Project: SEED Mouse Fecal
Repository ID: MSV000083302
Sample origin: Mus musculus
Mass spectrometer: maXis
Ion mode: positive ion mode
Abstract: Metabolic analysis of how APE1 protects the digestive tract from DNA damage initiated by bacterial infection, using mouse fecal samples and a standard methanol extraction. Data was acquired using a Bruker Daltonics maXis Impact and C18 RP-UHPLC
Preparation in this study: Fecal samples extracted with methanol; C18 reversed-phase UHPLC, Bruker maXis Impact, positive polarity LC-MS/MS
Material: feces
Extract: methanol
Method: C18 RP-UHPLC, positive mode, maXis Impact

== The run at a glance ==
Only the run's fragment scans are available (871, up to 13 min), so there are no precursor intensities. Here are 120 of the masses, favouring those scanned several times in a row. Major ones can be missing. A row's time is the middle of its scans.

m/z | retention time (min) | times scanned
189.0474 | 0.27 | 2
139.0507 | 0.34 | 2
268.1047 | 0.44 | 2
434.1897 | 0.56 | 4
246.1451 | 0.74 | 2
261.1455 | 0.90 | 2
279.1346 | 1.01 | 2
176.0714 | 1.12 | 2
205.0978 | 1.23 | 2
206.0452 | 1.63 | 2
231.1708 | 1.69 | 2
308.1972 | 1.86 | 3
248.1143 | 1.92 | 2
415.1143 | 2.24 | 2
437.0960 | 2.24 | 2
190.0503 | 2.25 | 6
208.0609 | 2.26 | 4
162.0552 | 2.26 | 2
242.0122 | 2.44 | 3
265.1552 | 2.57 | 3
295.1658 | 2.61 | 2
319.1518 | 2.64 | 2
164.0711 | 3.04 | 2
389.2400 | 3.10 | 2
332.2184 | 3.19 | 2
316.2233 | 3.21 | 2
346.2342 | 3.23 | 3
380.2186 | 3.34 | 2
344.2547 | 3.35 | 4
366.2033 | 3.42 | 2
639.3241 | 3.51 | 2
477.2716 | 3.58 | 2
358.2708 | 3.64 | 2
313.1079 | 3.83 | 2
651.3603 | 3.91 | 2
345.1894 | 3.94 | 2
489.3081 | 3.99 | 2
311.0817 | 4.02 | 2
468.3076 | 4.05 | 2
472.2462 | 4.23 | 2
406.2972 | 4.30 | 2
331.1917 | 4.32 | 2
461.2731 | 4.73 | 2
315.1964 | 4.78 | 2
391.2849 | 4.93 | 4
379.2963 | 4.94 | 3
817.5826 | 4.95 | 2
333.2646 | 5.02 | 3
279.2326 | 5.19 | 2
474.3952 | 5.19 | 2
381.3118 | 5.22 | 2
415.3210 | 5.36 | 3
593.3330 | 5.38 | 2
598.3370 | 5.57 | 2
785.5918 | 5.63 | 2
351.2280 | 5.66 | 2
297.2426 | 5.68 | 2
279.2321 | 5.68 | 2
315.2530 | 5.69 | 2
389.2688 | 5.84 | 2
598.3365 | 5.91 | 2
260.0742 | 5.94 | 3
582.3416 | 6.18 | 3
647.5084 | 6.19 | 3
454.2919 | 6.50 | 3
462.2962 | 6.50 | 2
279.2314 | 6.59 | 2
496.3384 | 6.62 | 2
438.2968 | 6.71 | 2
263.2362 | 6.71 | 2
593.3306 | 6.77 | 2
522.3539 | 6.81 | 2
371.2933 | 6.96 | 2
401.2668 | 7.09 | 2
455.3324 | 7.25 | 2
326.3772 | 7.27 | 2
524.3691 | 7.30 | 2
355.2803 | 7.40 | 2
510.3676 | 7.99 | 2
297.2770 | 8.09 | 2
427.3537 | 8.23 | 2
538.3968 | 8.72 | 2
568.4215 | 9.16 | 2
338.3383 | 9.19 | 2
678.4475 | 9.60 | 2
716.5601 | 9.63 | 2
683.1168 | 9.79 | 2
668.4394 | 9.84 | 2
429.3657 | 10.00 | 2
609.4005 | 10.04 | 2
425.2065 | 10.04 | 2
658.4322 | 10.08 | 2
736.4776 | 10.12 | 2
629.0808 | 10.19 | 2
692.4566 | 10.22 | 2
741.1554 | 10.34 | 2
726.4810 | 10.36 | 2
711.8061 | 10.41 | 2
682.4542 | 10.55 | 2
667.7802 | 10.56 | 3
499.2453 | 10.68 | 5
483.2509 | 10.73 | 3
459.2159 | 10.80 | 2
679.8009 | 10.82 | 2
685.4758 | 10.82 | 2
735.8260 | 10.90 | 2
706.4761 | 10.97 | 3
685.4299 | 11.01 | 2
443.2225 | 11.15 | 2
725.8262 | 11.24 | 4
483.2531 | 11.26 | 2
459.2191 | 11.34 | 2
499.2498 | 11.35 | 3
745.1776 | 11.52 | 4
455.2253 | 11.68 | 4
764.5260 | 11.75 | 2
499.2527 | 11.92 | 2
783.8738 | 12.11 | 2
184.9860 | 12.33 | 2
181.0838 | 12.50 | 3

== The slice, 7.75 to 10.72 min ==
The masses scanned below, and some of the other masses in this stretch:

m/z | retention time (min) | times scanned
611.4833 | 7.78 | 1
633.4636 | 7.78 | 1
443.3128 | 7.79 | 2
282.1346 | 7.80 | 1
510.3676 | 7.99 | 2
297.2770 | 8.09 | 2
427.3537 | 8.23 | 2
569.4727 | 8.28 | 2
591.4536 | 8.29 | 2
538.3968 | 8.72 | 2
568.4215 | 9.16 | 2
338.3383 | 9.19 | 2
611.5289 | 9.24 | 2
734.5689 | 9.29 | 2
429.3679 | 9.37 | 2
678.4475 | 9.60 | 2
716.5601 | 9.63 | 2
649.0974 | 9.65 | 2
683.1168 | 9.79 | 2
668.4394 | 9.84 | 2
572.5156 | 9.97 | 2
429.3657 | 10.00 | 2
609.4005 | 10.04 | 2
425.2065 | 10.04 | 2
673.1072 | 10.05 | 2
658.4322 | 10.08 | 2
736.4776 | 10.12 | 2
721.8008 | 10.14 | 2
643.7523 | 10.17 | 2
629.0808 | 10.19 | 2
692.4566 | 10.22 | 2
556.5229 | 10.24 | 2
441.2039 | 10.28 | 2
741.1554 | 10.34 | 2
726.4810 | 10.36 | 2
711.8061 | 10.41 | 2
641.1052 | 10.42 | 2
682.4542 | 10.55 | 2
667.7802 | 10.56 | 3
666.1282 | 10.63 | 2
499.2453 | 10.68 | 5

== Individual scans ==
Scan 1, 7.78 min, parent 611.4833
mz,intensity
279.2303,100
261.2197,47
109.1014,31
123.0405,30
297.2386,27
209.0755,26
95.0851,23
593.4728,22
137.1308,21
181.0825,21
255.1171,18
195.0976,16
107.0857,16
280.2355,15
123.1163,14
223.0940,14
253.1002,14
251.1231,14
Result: Tentative composition C36H67O7+. Another ion of the same compound would help confirm this. Confidence 0.57.
Peak formulas, by exact mass:
- 95.0851 C7H11+
- 107.0857 C8H11+
- 109.1014 C8H13+
- 123.1163 C9H15+
- 261.2197 C18H29O+
- 279.2303 C18H31O2+
- 593.4728 C36H65O6+

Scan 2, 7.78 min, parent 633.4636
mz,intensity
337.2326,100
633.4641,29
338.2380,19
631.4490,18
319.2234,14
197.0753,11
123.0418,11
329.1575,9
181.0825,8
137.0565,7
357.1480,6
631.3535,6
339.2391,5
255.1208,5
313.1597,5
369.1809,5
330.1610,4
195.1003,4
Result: Tentative composition C36H66NaO7+. A better scan would help confirm this. Confidence 0.63.
Peak formulas, by exact mass:
- 123.0418 C5H8NaO2+
- 137.0565 C6H10NaO2+
- 181.0825 C8H14NaO3+
- 319.2234 C18H32NaO3+
- 337.2326 C18H34NaO4+
- 633.4641 C36H66NaO7+ (precursor)

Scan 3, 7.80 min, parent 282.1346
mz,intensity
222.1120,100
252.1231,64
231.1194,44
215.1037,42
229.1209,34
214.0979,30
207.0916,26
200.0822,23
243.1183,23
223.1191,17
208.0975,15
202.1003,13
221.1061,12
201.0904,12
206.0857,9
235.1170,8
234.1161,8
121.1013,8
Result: Neutral losses: CH2O to 252.1231, C2H4O2 to 222.1120. No formula scored well. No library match.

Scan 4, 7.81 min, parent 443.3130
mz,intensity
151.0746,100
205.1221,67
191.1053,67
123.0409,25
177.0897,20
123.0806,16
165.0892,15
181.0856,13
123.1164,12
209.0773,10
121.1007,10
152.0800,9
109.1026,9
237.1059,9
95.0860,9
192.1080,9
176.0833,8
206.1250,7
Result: Tentatively CC(=CCCC1(C)CCc2c(C)c(O)cc(C)c2O1)CCC=C(C)CCCC(C)C(=O)O or a related isomer (C28H42O4, [M+H]+). Confidence 0.51. Class: Prenol lipids.
Structure candidates for C28H42O4 [M+H]+, most likely first:
- CC(=CCCC1(C)CCc2c(C)c(O)cc(C)c2O1)CCC=C(C)CCCC(C)C(=O)O: 0.08
- COc1cc(C)c2c(c1)CCC(C)(CCC=C(C)CCC=C(C)CCCC(C)C(=O)O)O2: 0.08
- CC(=CCCC1(C)CCc2cc(O)c(C)c(C)c2O1)CCC=C(C)CCCC(C)C(=O)O (in silico): 0.07
- COC(=O)C(C)CCCC(C)=CCCC(C)=CCCC1(C)CCc2cc(O)cc(C)c2O1: 0.04
- none of these: 0.73
Peak formulas, by exact mass:
- 95.0860 C7H11+
- 109.1026 C8H13+
- 121.1007 C9H13+
- 123.0806 C8H11O+
- 123.1164 C9H15+
- 151.0746 C9H11O2+
- 177.0897 C11H13O2+
- 181.0856 C10H13O3+
- 191.1053 C12H15O2+
- 205.1221 C13H17O2+

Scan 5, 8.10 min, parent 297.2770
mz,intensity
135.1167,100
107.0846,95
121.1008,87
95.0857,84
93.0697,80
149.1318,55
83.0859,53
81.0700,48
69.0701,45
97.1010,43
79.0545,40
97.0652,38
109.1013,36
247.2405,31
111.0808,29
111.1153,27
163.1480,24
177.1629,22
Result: C19H37O2+; most likely C19H36O2 as [M+H]+. No structure assigned. Confidence 0.82. Class: Fatty Acyls.
Peak formulas, by exact mass:
- 69.0701 C5H9+
- 79.0545 C6H7+
- 81.0700 C6H9+
- 83.0859 C6H11+
- 93.0697 C7H9+
- 95.0857 C7H11+
- 97.0652 C6H9O+
- 97.1010 C7H13+
- 107.0846 C8H11+
- 109.1013 C8H13+
- 111.0808 C7H11O+
- 111.1153 C8H15+
- 121.1008 C9H13+
- 135.1167 C10H15+
- 149.1318 C11H17+
- 163.1480 C12H19+
- 247.2405 C18H31+

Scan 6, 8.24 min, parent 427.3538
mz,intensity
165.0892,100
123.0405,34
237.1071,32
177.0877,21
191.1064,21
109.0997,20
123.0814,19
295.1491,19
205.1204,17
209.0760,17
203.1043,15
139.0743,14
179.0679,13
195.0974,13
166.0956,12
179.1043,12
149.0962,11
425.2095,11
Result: The ion is C29H47O2+. A better scan would help confirm this. Some main peaks are unassigned, so the spectrum may be mixed.

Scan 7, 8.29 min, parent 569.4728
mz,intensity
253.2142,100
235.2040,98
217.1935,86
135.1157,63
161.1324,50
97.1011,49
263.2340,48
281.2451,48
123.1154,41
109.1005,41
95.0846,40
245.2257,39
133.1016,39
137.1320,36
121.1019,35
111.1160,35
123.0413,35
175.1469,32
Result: Tentative composition C34H65O6+. Another ion of the same compound would help confirm this. Confidence 0.62.
Peak formulas, by exact mass:
- 95.0846 C7H11+
- 97.1011 C7H13+
- 109.1005 C8H13+
- 111.1160 C8H15+
- 121.1019 C9H13+
- 123.1154 C9H15+
- 133.1016 C10H13+
- 135.1157 C10H15+
- 137.1320 C10H17+
- 161.1324 C12H17+
- 175.1469 C13H19+
- 217.1935 C16H25+
- 235.2040 C16H27O+
- 245.2257 C18H29+
- 253.2142 C16H29O2+
- 281.2451 C18H33O2+

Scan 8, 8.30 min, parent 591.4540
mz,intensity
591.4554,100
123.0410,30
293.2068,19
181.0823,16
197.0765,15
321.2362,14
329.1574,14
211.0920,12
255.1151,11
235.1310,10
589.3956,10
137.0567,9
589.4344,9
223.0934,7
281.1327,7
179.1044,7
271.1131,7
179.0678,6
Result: Tentative composition C34H64NaO6+. A better scan would help confirm this. Confidence 0.73.
Structure candidates for C34H64O6 [M+Na]+, most likely first:
- 4,7-di(nonanoyloxy)heptyl nonanoate, CCCCCCCCC(=O)OCCCC(CCCOC(=O)CCCCCCCC)OC(=O)CCCCCCCC: 0.10
- none of these: 0.90
Peak formulas, by exact mass:
- 123.0410 C5H8NaO2+
- 137.0567 C6H10NaO2+
- 179.0678 C8H12NaO3+
- 179.1044 C9H16NaO2+
- 181.0823 C8H14NaO3+
- 197.0765 C8H14NaO4+
- 211.0920 C9H16NaO4+
- 223.0934 C10H16NaO4+
- 293.2068 C16H30NaO3+
- 591.4554 C34H64NaO6+ (precursor)

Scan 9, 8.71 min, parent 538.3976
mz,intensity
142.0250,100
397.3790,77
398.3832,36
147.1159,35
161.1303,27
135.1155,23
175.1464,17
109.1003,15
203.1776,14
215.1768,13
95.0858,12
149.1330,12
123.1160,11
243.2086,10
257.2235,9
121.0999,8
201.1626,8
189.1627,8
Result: Likely CCC(CCC(C)C1CCC2C3CC=C4CC(OP(=O)(O)OCCN)CCC4(C)C3CCC12C)C(C)C (C31H56NO4P, [M+H]+). Confidence 0.73. Class: Steroids and steroid derivatives.
Structure candidates for C31H56NO4P [M+H]+, most likely first:
- CCC(CCC(C)C1CCC2C3CC=C4CC(OP(=O)(O)OCCN)CCC4(C)C3CCC12C)C(C)C: 0.73
- none of these: 0.27
Peak formulas, by exact mass:
- 95.0858 C7H11+
- 109.1003 C8H13+
- 121.0999 C9H13+
- 123.1160 C9H15+
- 135.1155 C10H15+
- 142.0250 C2H9NO4P+
- 147.1159 C11H15+
- 149.1330 C11H17+
- 189.1627 C14H21+
- 201.1626 C15H21+
- 203.1776 C15H23+
- 243.2086 C18H27+

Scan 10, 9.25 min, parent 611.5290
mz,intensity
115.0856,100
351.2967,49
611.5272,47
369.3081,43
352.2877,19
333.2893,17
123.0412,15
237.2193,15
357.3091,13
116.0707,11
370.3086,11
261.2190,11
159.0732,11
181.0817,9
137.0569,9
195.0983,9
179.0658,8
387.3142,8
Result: C36H71N2O5+; most likely C36H70N2O5 as [M+H]+. No structure assigned. Confidence 0.91. Class: Carboxylic acids and derivatives. A better scan would help confirm this.
Structure candidates for C36H70N2O5 [M+H]+, most likely first:
- CCCCCCCCCCCCCC(CC(=O)NC(CCCN)C(=O)O)OC(=O)CCCCCCCCCCCC(C)C (in silico): 0.07
- CCCCCCCCCCCCCCC(=O)OC(CCCCCCCCCCCCC)CC(=O)NC(CCCN)C(=O)O (in silico): 0.03
- none of these: 0.90
Peak formulas, by exact mass:
- 115.0856 C5H11N2O+
- 116.0707 C5H10NO2+
- 123.0412 C2H7N2O4+
- 137.0569 C3H9N2O4+
- 179.0658 C5H11N2O5+
- 181.0817 C5H13N2O5+
- 195.0983 C6H15N2O5+
- 237.2193 C16H29O+
- 333.2893 C21H37N2O+
- 352.2877 C21H38NO3+
- 357.3091 C20H41N2O3+
- 369.3081 C21H41N2O3+
- 387.3142 C22H43O5+

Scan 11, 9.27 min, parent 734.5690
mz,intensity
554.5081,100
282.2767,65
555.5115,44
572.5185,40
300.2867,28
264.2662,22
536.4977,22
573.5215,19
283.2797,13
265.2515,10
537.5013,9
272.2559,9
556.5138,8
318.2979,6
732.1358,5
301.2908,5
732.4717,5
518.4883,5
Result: Neutral losses: C6H10O5 to 572.5185, C6H12O6 to 554.5081. No formula scored well. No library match.

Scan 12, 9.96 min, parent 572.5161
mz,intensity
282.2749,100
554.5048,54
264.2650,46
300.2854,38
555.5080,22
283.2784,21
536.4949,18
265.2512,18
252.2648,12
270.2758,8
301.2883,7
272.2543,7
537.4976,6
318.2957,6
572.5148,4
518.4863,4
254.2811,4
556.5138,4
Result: Neutral losses: H2O to 554.5048, 2 H2O to 536.4949. No formula scored well. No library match.

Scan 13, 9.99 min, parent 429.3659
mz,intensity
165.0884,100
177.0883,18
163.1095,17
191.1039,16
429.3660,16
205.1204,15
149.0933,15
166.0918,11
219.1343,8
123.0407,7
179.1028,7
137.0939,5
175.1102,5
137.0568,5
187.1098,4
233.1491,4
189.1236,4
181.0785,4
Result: Candidate ion formulas, none certain: C24H49N2O4+, score 0.14. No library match.

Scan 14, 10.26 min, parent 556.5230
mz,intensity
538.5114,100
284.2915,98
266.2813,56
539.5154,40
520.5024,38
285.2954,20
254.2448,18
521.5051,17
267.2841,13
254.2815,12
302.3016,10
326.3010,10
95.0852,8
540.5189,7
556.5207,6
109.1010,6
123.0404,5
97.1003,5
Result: Neutral losses: H2O to 538.5114, 2 H2O to 520.5024. Fragments with one fitting formula: 97.1003 C7H13+. No formula scored well. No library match.

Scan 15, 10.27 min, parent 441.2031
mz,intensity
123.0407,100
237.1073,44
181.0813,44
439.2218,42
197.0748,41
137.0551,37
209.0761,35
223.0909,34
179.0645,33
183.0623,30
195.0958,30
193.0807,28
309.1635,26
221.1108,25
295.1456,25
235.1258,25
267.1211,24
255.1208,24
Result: Neutral losses: C5H8O4 to 309.1635, C6H10O4 to 295.1456. No formula scored well. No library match.

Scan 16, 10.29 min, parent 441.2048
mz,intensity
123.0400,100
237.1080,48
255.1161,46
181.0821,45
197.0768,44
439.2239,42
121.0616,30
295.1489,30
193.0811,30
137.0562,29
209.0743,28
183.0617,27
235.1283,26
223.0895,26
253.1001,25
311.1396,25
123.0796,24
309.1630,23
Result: C20H34NaO9+; most likely C20H34O9 as [M+Na]+. No structure assigned. A better scan would help confirm this. Confidence 0.75.
Peak formulas, by exact mass:
- 121.0616 C6H10NaO+
- 123.0400 C5H8NaO2+
- 137.0562 C6H10NaO2+
- 181.0821 C8H14NaO3+
- 183.0617 C7H12NaO4+
- 197.0768 C8H14NaO4+
- 235.1283 C12H20NaO3+
- 237.1080 C11H18NaO4+
- 295.1489 C14H24NaO5+

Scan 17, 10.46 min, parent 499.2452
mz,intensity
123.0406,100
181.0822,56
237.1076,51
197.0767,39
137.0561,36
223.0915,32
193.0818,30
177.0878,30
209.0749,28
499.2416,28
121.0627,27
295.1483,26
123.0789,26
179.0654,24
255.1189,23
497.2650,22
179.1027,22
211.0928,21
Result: Tentative composition C23H40NaO10+. A better scan would help confirm this. Confidence 0.69.
Peak formulas, by exact mass:
- 121.0627 C6H10NaO+
- 123.0406 C5H8NaO2+
- 137.0561 C6H10NaO2+
- 177.0878 C9H14NaO2+
- 179.1027 C9H16NaO2+
- 181.0822 C8H14NaO3+
- 193.0818 C9H14NaO3+
- 197.0767 C8H14NaO4+
- 211.0928 C9H16NaO4+
- 237.1076 C11H18NaO4+

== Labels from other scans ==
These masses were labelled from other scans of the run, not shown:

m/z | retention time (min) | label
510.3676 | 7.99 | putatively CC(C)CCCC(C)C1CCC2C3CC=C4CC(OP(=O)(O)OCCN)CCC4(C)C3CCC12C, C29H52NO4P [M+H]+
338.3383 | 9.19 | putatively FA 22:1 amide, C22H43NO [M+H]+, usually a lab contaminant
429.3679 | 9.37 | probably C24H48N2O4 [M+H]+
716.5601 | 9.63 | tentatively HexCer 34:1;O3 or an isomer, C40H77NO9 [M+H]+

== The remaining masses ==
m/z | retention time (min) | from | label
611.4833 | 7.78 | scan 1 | tentatively C36H67O7+
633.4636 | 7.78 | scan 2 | tentatively C36H66NaO7+
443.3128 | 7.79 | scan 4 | tentatively CC(=CCCC1(C)CCc2c(C)c(O)cc(C)c2O1)CCC=C(C)CCCC(C)C(=O)O or an isomer, C28H42O4 [M+H]+
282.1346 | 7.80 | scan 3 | no label
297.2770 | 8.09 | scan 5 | probably C19H36O2 [M+H]+
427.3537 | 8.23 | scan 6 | probably C29H47O2+ (the spectrum may be mixed)
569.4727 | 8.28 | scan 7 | tentatively C34H65O6+
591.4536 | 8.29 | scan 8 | tentatively C34H64NaO6+
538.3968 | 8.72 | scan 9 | likely CCC(CCC(C)C1CCC2C3CC=C4CC(OP(=O)(O)OCCN)CCC4(C)C3CCC12C)C(C)C, C31H56NO4P [M+H]+
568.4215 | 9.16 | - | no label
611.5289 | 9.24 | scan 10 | probably C36H70N2O5 [M+H]+
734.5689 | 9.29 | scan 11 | no label
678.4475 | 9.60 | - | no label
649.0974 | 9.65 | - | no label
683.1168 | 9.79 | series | likely a PEG-type polymer or detergent, one of a series 44.026 Da apart in neutral mass
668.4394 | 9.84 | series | likely a PEG-type polymer or detergent, one of a series 44.026 Da apart in neutral mass
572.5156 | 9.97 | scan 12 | no label
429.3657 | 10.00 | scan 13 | no label
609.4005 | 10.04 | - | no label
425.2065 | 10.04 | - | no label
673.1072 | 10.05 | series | likely a PEG-type polymer or detergent, one of a series 44.026 Da apart in neutral mass
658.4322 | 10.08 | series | likely a PEG-type polymer or detergent, one of a series 44.026 Da apart in neutral mass
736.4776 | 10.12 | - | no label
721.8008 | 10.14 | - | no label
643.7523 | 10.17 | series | likely a PEG-type polymer or detergent, one of a series 44.026 Da apart in neutral mass
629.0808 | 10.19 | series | likely a PEG-type polymer or detergent, one of a series 44.026 Da apart in neutral mass
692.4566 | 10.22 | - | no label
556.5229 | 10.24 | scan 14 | no label
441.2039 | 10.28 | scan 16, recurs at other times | probably C20H34O9 [M+Na]+ (perhaps background, or a peak's tail)
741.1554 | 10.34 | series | likely a PEG-type polymer or detergent, one of a series 44.026 Da apart in neutral mass
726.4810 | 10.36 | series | likely a PEG-type polymer or detergent, one of a series 44.026 Da apart in neutral mass
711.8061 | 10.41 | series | likely a PEG-type polymer or detergent, one of a series 44.026 Da apart in neutral mass
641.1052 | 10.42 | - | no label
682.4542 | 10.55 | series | likely a PEG-type polymer or detergent, one of a series 44.026 Da apart in neutral mass
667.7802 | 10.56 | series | likely a PEG-type polymer or detergent, one of a series 44.026 Da apart in neutral mass
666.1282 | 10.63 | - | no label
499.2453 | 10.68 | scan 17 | tentatively C23H40NaO10+